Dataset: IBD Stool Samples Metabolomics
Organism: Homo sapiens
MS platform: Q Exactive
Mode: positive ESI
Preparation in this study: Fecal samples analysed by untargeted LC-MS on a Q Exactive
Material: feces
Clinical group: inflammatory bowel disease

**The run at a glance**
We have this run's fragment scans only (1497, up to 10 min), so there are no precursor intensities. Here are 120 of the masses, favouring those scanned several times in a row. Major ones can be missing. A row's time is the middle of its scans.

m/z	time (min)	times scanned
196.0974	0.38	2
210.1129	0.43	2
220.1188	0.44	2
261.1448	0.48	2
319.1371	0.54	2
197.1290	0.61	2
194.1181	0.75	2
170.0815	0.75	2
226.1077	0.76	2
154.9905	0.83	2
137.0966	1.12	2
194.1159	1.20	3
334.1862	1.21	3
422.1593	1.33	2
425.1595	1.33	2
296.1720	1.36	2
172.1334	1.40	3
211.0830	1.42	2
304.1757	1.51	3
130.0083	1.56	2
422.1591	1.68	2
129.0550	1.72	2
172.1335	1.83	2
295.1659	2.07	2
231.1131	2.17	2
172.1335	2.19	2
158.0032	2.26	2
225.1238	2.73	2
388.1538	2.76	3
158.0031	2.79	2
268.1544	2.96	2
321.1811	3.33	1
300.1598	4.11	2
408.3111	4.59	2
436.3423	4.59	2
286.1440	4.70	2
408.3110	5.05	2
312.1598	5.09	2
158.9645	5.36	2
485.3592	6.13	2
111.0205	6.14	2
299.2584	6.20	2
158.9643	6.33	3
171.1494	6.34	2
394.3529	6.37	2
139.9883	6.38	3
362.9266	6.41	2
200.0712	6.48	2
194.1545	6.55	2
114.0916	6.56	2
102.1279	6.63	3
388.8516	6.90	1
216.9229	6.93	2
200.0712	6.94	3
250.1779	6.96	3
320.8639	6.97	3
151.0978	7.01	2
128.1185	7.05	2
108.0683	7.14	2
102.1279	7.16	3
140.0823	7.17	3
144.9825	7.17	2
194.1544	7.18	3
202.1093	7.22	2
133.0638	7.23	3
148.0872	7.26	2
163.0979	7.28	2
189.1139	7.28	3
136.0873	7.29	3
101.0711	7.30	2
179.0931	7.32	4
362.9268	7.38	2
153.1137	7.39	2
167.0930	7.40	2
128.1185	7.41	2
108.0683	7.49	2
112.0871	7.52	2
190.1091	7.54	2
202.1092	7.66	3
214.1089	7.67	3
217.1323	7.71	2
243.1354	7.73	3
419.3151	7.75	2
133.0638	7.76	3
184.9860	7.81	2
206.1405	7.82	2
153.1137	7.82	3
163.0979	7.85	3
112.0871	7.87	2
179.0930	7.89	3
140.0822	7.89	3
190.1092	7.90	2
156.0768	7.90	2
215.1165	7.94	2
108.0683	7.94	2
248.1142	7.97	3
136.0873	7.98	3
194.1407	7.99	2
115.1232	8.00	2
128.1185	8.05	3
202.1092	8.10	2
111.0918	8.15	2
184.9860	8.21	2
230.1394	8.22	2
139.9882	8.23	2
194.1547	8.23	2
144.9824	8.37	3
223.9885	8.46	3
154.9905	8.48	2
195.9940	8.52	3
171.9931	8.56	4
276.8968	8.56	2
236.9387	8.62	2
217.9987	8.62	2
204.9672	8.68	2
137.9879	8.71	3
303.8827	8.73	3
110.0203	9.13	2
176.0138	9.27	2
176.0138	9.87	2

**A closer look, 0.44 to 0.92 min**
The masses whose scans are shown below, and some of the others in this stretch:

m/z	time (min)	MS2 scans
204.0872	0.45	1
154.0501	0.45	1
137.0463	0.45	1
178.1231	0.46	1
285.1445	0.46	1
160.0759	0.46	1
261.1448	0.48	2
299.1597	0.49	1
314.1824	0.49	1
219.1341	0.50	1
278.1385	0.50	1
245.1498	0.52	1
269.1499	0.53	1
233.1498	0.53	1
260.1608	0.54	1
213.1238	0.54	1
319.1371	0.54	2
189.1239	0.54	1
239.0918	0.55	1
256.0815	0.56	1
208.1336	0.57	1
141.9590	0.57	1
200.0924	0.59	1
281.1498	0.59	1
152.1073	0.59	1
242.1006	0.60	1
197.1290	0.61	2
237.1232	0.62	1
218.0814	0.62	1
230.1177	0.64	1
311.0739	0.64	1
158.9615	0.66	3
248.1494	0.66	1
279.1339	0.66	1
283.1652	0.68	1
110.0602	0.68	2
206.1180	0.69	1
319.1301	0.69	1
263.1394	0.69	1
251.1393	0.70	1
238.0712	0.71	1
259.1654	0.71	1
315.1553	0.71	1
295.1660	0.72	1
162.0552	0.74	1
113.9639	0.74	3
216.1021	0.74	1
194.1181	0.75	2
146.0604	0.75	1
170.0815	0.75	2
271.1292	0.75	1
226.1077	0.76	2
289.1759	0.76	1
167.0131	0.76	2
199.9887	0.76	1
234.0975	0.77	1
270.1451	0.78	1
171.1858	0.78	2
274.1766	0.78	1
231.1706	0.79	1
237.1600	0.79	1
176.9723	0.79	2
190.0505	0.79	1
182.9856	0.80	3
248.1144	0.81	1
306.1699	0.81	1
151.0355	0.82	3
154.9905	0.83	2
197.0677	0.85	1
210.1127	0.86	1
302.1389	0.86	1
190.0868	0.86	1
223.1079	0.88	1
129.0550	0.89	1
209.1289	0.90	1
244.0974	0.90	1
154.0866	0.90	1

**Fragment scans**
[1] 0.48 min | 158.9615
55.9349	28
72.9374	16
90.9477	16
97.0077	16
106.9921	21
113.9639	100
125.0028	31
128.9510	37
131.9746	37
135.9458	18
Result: Reads as salt cluster ion.

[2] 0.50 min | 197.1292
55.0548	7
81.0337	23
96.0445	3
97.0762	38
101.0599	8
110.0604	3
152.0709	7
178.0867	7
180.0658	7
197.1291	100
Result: Tentative composition C10H17N2O2+.
Peak formulas, by exact mass: m/z 55.0548 C4H7+ loss of C6H10N2O2; m/z 81.0337 C5H5O+ loss of C5H12N2O; m/z 96.0445 C5H6NO+ loss of C5H11NO; m/z 97.0762 C5H9N2+ loss of C5H8O2; m/z 101.0599 C5H9O2+ loss of C5H8N2; m/z 110.0604 C6H8NO+ loss of C4H9NO; m/z 152.0709 C8H10NO2+ loss of C2H7N; m/z 197.1291 C10H17N2O2+ precursor

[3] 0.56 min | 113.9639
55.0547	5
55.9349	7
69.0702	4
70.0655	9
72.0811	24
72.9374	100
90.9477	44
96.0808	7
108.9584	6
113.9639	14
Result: Probably not a sample metabolite as such: iron adduct ion, FeC2H4NO+.

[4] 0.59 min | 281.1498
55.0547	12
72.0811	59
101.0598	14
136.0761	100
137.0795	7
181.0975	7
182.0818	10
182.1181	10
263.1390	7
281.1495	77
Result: Tentatively Val-Tyr, CC(C)C(N)C(=O)NC(Cc1ccc(O)cc1)C(=O)O or a related isomer (C14H20N2O4, [M+H]+).
Ranked candidates for C14H20N2O4 [M+H]+: Val-Tyr, CC(C)C(N)C(=O)NC(Cc1ccc(O)cc1)C(=O)O: 0.21; Tyrosyl-Valine, CC(C)C(NC(=O)C(N)Cc1ccc(O)cc1)C(=O)O: 0.05; something else: 0.74
Peak formulas, by exact mass: m/z 55.0547 C4H7+; m/z 72.0811 C4H10N+; m/z 101.0598 C5H9O2+ loss of C9H12N2O2; m/z 136.0761 C8H10NO+ loss of C6H11NO3; m/z 181.0975 C9H13N2O2+ loss of C5H8O2; m/z 182.0818 C9H12NO3+ loss of C5H9NO; m/z 182.1181 C10H16NO2+ loss of C4H5NO2; m/z 263.1390 C14H19N2O3+ loss of H2O; m/z 281.1495 C14H21N2O4+ precursor

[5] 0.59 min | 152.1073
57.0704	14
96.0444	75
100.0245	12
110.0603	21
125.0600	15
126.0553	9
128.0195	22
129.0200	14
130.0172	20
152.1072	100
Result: Tentative composition C9H14NO+.
Peak formulas, by exact mass: m/z 57.0704 C4H9+ loss of C5H5NO; m/z 96.0444 C5H6NO+ loss of C4H8; m/z 110.0603 C6H8NO+ loss of C3H6; m/z 152.1072 C9H14NO+ precursor

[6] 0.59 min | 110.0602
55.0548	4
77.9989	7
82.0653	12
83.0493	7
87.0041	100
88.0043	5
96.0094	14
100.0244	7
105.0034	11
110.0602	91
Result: Tentative composition C6H8NO+. This scan alone may not settle the call. Much of the strong signal is not assigned to this ion.

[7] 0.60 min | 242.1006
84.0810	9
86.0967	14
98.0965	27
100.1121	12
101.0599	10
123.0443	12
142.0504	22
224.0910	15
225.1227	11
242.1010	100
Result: Tentative composition C9H17NNaO5+.
Ranked candidates for C9H17NO5 [M+Na]+: pantothenic acid, CC(C)(CO)C(O)C(=O)NCCC(=O)O: 0.26; something else: 0.74
Peak formulas, by exact mass: m/z 84.0810 C5H10N+ loss of C4H7NaO5; m/z 86.0967 C5H12N+ loss of C4H5NaO5; m/z 98.0965 C6H12N+ loss of C3H5NaO5; m/z 100.1121 C6H14N+ loss of C3H3NaO5; m/z 101.0599 C5H9O2+ loss of C4H8NNaO3; m/z 123.0443 C7H7O2+; m/z 142.0504 C6H8NO3+; m/z 242.1010 C9H17NNaO5+ precursor

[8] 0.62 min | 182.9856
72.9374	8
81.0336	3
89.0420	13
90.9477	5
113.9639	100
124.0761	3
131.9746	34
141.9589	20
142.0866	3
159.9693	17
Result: Reads as inorganic or metal-containing ion.

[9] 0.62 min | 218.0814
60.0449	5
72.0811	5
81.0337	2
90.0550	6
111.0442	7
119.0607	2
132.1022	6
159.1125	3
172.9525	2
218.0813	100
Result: Tentative composition C12H12NO3+. This ion alone may not settle the call.

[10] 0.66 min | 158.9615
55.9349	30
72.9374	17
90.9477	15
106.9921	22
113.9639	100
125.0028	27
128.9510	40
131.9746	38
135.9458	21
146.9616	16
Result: Reads as salt cluster ion.

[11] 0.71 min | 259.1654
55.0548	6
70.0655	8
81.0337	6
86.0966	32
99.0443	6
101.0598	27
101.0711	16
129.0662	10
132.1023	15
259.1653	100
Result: The ion is C12H23N2O4+.
Peak formulas, by exact mass: m/z 55.0548 C4H7+; m/z 70.0655 C4H8N+ loss of C8H15NO4; m/z 81.0337 C5H5O+ loss of C7H18N2O3; m/z 86.0966 C5H12N+ loss of C7H11NO4; m/z 99.0443 C5H7O2+ loss of C7H16N2O2; m/z 101.0598 C5H9O2+ loss of C7H14N2O2; m/z 101.0711 C4H9N2O+ loss of C8H14O3; m/z 129.0662 C5H9N2O2+ loss of C7H14O2; m/z 132.1023 C6H14NO2+ loss of C6H9NO2; m/z 259.1653 C12H23N2O4+ precursor

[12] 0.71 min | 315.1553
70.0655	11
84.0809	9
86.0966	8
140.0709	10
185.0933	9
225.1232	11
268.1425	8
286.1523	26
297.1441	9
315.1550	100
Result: Tentative composition C14H23N2O6+.
Peak formulas, by exact mass: m/z 70.0655 C4H8N+; m/z 84.0809 C5H10N+; m/z 86.0966 C5H12N+; m/z 140.0709 C7H10NO2+ loss of C7H13NO4; m/z 185.0933 C8H13N2O3+ loss of C6H10O3; m/z 225.1232 C11H17N2O3+ loss of C3H6O3; m/z 268.1425 C13H20N2O4+•; m/z 286.1523 C13H22N2O5+•; m/z 297.1441 C14H21N2O5+ loss of H2O; m/z 315.1550 C14H23N2O6+ precursor

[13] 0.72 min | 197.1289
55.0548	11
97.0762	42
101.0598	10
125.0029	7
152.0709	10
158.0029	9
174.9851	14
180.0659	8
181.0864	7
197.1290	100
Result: Tentative composition C10H17N2O2+.
Peak formulas, by exact mass: m/z 55.0548 C4H7+ loss of C6H10N2O2; m/z 97.0762 C5H9N2+ loss of C5H8O2; m/z 101.0598 C5H9O2+ loss of C5H8N2; m/z 152.0709 C8H10NO2+ loss of C2H7N; m/z 197.1290 C10H17N2O2+ precursor

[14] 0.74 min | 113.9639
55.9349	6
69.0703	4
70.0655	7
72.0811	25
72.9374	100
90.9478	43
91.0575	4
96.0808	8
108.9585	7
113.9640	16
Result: Probably not a sample metabolite as such: iron adduct ion, FeC2H4NO+.

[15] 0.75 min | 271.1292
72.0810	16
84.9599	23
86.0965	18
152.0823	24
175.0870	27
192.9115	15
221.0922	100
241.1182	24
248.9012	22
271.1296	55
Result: C12H19N2O5+; most likely C12H18N2O5 as [M+H]+. No structure assigned. This scan alone may not settle the call.
Peak formulas, by exact mass: m/z 72.0810 C4H10N+ loss of C8H9NO5; m/z 86.0965 C5H12N+ loss of C7H7NO5; m/z 175.0870 C10H11N2O+; m/z 221.0922 C11H13N2O3+; m/z 241.1182 C11H17N2O4+ loss of CH2O; m/z 271.1296 C12H19N2O5+ precursor

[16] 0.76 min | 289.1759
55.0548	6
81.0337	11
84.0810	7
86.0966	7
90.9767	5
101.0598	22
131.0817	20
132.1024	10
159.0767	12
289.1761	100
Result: The ion is C13H25N2O5+. This scan alone may not settle the call.
Peak formulas, by exact mass: m/z 55.0548 C4H7+; m/z 81.0337 C5H5O+; m/z 84.0810 C5H10N+; m/z 86.0966 C5H12N+; m/z 101.0598 C5H9O2+ loss of C8H16N2O3; m/z 131.0817 C5H11N2O2+ loss of C8H14O3; m/z 132.1024 C6H14NO2+ loss of C7H11NO3; m/z 159.0767 C6H11N2O3+ loss of C7H14O2; m/z 289.1761 C13H25N2O5+ precursor

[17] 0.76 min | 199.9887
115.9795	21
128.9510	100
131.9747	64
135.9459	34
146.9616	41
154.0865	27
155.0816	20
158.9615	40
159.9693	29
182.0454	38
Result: Reads as inorganic or metal-containing ion.

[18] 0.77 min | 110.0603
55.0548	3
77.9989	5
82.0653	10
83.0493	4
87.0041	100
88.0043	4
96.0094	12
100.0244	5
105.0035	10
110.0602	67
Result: Tentative composition C6H8NO+. This scan alone may not settle the call. Much of the strong signal is not assigned to this ion.

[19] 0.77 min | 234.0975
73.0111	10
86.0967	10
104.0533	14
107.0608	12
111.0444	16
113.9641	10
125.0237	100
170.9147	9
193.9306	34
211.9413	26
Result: Tentative composition C9H16NO6+. This ion alone may not settle the call.
Peak formulas, by exact mass: m/z 86.0967 C5H12N+ loss of C4H4O6; m/z 111.0444 C6H7O2+ loss of C3H9NO4; m/z 125.0237 C6H5O3+

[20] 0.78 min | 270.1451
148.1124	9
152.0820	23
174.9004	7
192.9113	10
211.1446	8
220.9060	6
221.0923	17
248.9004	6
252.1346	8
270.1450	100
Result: Tentative composition C12H20N3O4+.
Peak formulas, by exact mass: m/z 148.1124 C10H14N+ loss of C2H6N2O4; m/z 152.0820 C7H10N3O+ loss of C5H10O3; m/z 211.1446 C11H19N2O2+ loss of CHNO2; m/z 221.0923 C11H13N2O3+; m/z 252.1346 C12H18N3O3+ loss of H2O; m/z 270.1450 C12H20N3O4+ precursor

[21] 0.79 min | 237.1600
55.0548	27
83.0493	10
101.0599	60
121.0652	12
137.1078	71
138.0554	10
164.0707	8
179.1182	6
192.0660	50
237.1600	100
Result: Tentative composition C13H21N2O2+.
Peak formulas, by exact mass: m/z 55.0548 C4H7+ loss of C9H14N2O2; m/z 83.0493 C5H7O+ loss of C8H14N2O; m/z 101.0599 C5H9O2+ loss of C8H12N2; m/z 121.0652 C8H9O+ loss of C5H12N2O; m/z 137.1078 C8H13N2+ loss of C5H8O2; m/z 138.0554 C7H8NO2+ loss of C6H13N; m/z 164.0707 C9H10NO2+ loss of C4H11N; m/z 179.1182 C10H15N2O+ loss of C3H6O; m/z 237.1600 C13H21N2O2+ precursor

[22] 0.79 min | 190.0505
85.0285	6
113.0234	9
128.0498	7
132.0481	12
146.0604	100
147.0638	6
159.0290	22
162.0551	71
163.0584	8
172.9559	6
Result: C10H8NO3+; most likely C10H7NO3 as [M+H]+. No structure assigned.
Peak formulas, by exact mass: m/z 85.0285 C4H5O2+ loss of C6H3NO; m/z 113.0234 C5H5O3+ loss of C5H3N; m/z 128.0498 C9H6N+ loss of CH2O3; m/z 146.0604 C9H8NO+ loss of CO2; m/z 162.0551 C9H8NO2+ loss of CO

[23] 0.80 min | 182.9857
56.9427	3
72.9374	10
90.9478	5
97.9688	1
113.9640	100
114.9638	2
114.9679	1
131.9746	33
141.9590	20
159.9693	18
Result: Reads as inorganic or metal-containing ion.

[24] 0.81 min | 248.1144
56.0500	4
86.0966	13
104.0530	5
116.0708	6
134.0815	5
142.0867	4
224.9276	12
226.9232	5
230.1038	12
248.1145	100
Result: C11H14N5O2+; most likely C11H13N5O2 as [M+H]+. No structure assigned.

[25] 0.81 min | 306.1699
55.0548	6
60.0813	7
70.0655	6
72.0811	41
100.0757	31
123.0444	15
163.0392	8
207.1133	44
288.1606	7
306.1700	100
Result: Tentative composition C17H24NO4+. This scan alone may not settle the call.
Peak formulas, by exact mass: m/z 55.0548 C4H7+; m/z 60.0813 C3H10N+; m/z 70.0655 C4H8N+; m/z 72.0811 C4H10N+; m/z 100.0757 C5H10NO+; m/z 123.0444 C7H7O2+ loss of C10H17NO2; m/z 163.0392 C9H7O3+ loss of C8H17NO; m/z 288.1606 C17H22NO3+ loss of H2O; m/z 306.1700 C17H24NO4+ precursor

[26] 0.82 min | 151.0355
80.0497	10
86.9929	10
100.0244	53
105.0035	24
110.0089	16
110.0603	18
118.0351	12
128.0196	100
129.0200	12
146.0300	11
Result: Probably not a sample metabolite as such: magnesium adduct ion, MgC5H7N2O2+.

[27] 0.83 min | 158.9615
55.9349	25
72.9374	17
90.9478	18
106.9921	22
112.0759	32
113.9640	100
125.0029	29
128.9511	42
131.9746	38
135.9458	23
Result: Reads as salt cluster ion.

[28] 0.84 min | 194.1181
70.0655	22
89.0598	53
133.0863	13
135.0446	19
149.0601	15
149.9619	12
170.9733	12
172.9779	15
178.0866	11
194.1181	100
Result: Tentative composition C11H16NO2+.
Peak formulas, by exact mass: m/z 70.0655 C4H8N+ loss of C7H8O2; m/z 135.0446 C8H7O2+ loss of C3H9N; m/z 149.0601 C9H9O2+ loss of C2H7N; m/z 178.0866 C10H12NO2+ loss of CH4; m/z 194.1181 C11H16NO2+ precursor

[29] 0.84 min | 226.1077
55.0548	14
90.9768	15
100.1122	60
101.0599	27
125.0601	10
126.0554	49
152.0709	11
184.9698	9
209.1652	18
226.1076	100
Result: C11H16NO4+; most likely C11H15NO4 as [M+H]+. No structure assigned.
Peak formulas, by exact mass: m/z 55.0548 C4H7+ loss of C7H9NO4; m/z 101.0599 C5H9O2+ loss of C6H7NO2; m/z 125.0601 C7H9O2+ loss of C4H7NO2; m/z 126.0554 C6H8NO2+ loss of C5H8O2; m/z 152.0709 C8H10NO2+ loss of C3H6O2; m/z 226.1076 C11H16NO4+ precursor

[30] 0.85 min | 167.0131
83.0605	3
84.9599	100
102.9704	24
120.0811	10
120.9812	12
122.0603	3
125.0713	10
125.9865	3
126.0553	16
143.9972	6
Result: Probably not a sample metabolite as such: calcium adduct ion, CaC5H7N2O2+.

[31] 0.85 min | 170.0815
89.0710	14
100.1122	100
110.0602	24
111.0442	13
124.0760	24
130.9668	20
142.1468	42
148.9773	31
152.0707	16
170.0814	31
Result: C8H12NO3+; most likely C8H11NO3 as [M+H]+. No structure assigned. Much of the strong signal is not assigned to this ion.

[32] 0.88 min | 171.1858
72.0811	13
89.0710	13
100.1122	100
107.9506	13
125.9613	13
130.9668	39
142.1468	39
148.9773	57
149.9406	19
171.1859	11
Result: The ion is C10H23N2+. This scan alone may not settle the call.

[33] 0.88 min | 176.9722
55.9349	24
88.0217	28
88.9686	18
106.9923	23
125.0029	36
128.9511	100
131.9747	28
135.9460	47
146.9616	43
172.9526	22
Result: Reads as inorganic or metal-containing ion.

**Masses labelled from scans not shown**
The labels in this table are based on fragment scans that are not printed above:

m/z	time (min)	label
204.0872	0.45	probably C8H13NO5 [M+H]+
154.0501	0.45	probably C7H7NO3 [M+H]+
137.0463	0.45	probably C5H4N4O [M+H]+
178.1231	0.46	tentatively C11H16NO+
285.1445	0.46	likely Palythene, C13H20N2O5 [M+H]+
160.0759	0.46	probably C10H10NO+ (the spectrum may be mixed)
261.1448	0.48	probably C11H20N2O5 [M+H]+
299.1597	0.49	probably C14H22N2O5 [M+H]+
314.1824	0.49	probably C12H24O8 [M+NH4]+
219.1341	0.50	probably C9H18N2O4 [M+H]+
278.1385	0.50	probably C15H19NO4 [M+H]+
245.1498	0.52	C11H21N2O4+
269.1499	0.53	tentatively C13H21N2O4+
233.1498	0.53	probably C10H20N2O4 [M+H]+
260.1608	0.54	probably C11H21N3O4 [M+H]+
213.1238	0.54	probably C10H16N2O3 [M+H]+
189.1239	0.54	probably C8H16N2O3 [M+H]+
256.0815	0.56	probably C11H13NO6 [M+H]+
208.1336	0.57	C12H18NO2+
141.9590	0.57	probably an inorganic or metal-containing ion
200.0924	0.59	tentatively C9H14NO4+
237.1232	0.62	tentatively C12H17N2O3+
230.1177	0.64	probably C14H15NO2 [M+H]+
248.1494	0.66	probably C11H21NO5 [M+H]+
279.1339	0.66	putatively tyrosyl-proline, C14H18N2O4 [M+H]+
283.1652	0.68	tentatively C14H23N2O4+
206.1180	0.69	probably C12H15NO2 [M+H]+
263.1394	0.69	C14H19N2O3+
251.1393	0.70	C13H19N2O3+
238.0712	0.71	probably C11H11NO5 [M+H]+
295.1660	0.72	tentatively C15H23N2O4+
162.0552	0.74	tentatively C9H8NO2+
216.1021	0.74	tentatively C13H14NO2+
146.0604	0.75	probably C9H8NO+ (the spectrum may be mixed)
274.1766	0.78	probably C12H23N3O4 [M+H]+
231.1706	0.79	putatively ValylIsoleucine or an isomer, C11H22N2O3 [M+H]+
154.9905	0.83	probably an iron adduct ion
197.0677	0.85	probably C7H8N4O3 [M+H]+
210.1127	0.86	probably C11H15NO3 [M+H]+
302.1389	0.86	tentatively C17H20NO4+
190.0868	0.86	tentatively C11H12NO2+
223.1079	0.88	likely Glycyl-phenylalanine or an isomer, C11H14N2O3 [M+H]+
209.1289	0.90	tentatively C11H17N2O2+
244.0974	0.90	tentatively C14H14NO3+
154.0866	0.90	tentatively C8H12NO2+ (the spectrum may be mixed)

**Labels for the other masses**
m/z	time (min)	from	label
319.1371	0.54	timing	probably [M+Na]+ of the molecule that gives 314.1824 (C12H24O8)
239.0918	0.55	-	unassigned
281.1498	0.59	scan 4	tentatively Val-Tyr or an isomer, C14H20N2O4 [M+H]+
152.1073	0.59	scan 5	tentatively C9H14NO+
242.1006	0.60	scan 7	tentatively C9H17NNaO5+
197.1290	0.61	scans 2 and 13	tentatively C10H17N2O2+
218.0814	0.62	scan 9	tentatively C12H12NO3+
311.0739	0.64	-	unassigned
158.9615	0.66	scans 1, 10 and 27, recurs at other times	probably a salt cluster ion (perhaps background, or a peak's tail)
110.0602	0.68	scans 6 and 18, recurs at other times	tentatively C6H8NO+ (the spectrum may be mixed) (perhaps background, or a peak's tail)
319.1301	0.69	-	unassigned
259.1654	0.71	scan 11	C12H23N2O4+
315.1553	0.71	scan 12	tentatively C14H23N2O6+
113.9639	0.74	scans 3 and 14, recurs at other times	probably an iron adduct ion (perhaps background, or a peak's tail)
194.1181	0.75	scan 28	tentatively C11H16NO2+
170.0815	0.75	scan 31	probably C8H11NO3 [M+H]+ (the spectrum may be mixed)
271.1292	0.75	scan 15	probably C12H18N2O5 [M+H]+
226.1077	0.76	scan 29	probably C11H15NO4 [M+H]+
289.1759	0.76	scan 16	probably C13H25N2O5+
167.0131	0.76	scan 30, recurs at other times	probably a calcium adduct ion (perhaps background, or a peak's tail)
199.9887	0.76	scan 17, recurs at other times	probably an inorganic or metal-containing ion (perhaps background, or a peak's tail)
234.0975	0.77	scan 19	tentatively C9H16NO6+
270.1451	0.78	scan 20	tentatively C12H20N3O4+
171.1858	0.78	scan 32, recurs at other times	probably C10H23N2+ (perhaps background, or a peak's tail)
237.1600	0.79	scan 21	tentatively C13H21N2O2+
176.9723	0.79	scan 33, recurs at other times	probably an inorganic or metal-containing ion (perhaps background, or a peak's tail)
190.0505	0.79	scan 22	probably C10H7NO3 [M+H]+
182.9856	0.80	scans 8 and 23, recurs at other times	probably an inorganic or metal-containing ion (perhaps background, or a peak's tail)
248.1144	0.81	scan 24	probably C11H13N5O2 [M+H]+
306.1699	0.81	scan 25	tentatively C17H24NO4+
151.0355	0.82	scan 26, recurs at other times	probably a magnesium adduct ion (perhaps background, or a peak's tail)
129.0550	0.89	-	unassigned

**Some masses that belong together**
- At 0.49 min, 2 masses probably come from one molecule, C12H24O8: 314.1824 [M+NH4]+ and 319.1371 [M+Na]+.